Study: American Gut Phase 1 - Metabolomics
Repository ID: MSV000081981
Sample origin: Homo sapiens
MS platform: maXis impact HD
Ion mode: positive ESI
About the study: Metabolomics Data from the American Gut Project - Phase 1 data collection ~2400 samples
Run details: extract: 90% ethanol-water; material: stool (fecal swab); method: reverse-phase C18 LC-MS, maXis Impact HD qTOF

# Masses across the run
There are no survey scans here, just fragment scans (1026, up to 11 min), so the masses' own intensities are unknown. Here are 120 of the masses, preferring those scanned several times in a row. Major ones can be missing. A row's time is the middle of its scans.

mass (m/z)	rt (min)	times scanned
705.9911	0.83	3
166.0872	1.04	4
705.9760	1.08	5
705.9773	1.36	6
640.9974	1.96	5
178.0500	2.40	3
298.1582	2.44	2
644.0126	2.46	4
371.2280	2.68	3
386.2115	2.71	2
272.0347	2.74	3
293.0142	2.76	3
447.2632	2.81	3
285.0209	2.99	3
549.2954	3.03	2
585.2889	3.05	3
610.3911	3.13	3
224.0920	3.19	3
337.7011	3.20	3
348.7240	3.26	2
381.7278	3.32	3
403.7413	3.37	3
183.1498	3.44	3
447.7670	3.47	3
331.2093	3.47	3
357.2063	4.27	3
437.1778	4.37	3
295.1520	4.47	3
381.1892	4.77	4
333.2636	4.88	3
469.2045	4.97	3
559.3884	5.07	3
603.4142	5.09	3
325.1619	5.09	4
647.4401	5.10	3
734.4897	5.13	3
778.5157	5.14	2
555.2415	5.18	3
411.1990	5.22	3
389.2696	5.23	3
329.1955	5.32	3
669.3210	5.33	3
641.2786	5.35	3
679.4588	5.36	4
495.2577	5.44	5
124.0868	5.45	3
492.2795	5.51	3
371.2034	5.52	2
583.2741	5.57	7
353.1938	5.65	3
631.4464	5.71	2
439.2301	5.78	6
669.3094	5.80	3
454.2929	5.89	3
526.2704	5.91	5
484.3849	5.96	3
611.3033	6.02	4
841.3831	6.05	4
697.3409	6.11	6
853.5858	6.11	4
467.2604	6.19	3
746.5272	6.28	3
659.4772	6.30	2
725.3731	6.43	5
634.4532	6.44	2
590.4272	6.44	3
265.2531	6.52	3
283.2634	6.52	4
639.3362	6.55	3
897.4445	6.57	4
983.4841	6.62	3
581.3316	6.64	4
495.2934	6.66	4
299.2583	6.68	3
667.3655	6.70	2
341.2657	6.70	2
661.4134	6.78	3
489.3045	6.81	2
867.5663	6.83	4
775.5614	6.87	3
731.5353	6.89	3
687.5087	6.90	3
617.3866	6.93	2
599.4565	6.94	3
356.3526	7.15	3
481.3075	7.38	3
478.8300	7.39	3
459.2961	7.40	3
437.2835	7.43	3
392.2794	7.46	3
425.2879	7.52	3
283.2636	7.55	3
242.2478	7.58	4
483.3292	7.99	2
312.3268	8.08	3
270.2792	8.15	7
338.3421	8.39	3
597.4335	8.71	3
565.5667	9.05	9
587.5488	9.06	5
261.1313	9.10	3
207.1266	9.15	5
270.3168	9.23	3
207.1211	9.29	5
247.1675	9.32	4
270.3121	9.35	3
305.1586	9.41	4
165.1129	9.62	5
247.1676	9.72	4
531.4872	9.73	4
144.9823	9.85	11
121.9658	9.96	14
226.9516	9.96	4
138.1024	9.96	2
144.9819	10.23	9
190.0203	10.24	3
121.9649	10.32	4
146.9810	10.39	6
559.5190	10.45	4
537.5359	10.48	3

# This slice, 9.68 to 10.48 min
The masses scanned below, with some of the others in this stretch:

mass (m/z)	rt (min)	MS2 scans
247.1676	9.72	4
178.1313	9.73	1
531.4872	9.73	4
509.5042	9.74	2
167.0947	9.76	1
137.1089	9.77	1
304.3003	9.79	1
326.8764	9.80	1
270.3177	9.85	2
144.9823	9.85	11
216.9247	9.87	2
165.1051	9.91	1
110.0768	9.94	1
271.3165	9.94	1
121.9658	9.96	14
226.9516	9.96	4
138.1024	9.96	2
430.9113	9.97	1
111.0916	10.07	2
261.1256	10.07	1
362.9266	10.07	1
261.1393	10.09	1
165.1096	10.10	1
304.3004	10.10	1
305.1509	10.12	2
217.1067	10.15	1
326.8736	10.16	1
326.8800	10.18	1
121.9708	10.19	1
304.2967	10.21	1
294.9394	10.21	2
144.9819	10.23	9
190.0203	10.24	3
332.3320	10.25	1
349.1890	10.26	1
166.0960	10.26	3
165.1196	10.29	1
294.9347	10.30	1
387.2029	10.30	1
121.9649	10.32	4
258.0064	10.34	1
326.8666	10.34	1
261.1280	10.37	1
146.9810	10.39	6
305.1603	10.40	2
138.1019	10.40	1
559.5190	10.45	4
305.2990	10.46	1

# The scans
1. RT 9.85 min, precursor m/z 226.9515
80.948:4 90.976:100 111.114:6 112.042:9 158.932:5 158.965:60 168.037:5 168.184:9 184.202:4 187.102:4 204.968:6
Likely salt cluster ion. (p = 0.80)

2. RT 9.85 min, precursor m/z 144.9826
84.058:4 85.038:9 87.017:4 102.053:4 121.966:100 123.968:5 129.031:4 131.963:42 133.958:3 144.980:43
Likely inorganic or metal-containing ion. (p = 0.80)

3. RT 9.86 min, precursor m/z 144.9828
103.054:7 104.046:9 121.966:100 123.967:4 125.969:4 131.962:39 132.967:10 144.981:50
Likely inorganic or metal-containing ion. (p = 0.80)

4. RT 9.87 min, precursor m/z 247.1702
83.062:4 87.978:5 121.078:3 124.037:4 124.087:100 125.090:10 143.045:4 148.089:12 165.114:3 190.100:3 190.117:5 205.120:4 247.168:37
Tentative composition C16H23O2+. This scan alone may not settle the call. (p = 0.89)

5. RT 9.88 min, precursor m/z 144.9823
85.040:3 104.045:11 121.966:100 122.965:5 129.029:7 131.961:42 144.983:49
Tentative composition C5H2N2NaS+. This scan alone may not settle the call. Much of the strong signal is not assigned to this ion.

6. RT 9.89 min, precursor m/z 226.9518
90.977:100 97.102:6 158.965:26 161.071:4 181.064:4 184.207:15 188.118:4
Likely salt cluster ion. (p = 0.97)

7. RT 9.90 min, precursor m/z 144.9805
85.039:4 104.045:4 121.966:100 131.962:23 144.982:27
Tentative composition C2H7ClO3P+. This scan alone may not settle the call. Much of the strong signal is not assigned to this ion.

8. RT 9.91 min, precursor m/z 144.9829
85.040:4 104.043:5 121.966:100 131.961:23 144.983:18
Likely inorganic or metal-containing ion. (p = 0.80)

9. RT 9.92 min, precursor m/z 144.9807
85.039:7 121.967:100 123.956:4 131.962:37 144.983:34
Likely inorganic or metal-containing ion. (p = 0.80)

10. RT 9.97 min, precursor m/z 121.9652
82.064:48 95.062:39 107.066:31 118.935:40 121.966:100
Likely inorganic or metal-containing ion. This scan alone may not settle the call. (p = 0.68)

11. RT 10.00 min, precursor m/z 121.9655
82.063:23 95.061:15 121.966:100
Likely inorganic or metal-containing ion. This scan alone may not settle the call. (p = 0.70)

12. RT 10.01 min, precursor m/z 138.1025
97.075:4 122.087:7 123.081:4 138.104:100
Tentative composition C7H12N3+.

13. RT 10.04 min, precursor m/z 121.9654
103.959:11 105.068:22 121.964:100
Likely inorganic or metal-containing ion. This scan alone may not settle the call. (p = 0.73)

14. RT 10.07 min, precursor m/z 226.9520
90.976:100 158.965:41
Likely salt cluster ion. (p = 0.97)

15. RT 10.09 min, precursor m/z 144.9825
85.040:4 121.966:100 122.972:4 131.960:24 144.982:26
Likely inorganic or metal-containing ion. (p = 0.80)

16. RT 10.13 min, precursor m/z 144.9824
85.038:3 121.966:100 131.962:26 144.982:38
Tentative composition C5H2N2NaS+. This scan alone may not settle the call. Much of the strong signal is not assigned to this ion.

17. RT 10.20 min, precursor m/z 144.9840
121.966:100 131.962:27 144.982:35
Tentative composition C5H2N2NaS+. This scan alone may not settle the call. Much of the strong signal is not assigned to this ion.

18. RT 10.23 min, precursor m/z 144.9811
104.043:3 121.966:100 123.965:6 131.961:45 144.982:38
Likely inorganic or metal-containing ion. (p = 0.80)

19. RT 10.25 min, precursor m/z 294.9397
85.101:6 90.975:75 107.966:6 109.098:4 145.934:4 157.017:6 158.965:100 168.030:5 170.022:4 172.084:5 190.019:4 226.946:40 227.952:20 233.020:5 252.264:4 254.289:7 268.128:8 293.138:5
Likely salt cluster ion. (p = 0.80)

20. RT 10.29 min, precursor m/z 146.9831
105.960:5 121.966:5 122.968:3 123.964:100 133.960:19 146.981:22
Likely inorganic or metal-containing ion. (p = 0.80)

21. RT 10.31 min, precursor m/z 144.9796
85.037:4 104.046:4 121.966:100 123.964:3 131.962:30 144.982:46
Likely inorganic or metal-containing ion. (p = 0.80)

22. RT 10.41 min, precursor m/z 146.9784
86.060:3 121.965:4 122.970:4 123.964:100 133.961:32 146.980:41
Likely inorganic or metal-containing ion. (p = 0.80)

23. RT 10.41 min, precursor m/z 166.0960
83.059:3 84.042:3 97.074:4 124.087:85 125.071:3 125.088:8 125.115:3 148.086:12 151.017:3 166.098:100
Ion C8H12N3O+, likely [M+H]+ of C8H11N3O; structure open. (p = 0.89).
Possible structures for C8H11N3O [M+H]+ (probability):
- CC(=O)Nc1ccc(C)c(N)n1 (in silico) (8%)
- CC(=O)Nc1cc(C)cc(N)n1 (in silico) (4%)
- CC(=O)Nc1nc(N)ccc1C (in silico) (3%)
- not listed (85%)
Fragment ions:
- m/z 124.087 C6H10N3+
- m/z 148.086 C8H10N3+
- m/z 166.098 C8H12N3O+ precursor

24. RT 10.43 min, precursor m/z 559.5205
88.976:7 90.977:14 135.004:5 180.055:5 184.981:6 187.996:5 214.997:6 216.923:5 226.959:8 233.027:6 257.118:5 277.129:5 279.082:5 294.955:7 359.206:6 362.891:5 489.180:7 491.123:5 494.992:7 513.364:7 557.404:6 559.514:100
Tentative composition C34H68N2NaO2+. Another ion of the same compound would help confirm this.

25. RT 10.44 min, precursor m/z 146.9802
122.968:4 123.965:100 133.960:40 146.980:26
Likely inorganic or metal-containing ion. (p = 0.80)

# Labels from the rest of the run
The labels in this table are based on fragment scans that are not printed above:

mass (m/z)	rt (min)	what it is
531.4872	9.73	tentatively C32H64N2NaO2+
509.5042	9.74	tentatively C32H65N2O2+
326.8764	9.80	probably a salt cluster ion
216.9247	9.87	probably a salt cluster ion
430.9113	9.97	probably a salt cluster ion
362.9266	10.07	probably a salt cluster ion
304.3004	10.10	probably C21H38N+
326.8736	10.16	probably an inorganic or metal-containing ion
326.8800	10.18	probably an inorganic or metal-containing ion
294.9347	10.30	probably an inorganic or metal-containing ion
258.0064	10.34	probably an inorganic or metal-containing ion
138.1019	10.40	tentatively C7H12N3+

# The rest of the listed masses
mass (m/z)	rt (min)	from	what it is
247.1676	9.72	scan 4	tentatively C16H23O2+
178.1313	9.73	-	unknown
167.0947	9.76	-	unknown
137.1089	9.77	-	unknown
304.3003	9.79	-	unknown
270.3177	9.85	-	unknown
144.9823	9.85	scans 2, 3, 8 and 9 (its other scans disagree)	probably an inorganic or metal-containing ion
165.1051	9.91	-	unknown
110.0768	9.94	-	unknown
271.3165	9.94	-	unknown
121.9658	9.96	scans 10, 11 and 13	probably an inorganic or metal-containing ion
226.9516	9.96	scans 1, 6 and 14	probably a salt cluster ion
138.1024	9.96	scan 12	tentatively C7H12N3+
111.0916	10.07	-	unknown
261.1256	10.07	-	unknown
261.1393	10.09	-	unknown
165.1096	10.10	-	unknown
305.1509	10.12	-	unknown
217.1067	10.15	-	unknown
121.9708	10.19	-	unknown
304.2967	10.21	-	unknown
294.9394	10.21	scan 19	probably a salt cluster ion
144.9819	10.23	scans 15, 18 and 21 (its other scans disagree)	probably an inorganic or metal-containing ion
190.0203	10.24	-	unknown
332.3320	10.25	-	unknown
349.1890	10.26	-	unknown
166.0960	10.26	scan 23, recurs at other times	probably C8H11N3O [M+H]+ (perhaps background, or a peak's tail)
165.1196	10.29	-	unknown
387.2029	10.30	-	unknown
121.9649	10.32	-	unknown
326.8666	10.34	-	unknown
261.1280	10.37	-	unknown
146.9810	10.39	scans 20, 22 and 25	probably an inorganic or metal-containing ion
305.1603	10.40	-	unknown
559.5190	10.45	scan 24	tentatively C34H68N2NaO2+
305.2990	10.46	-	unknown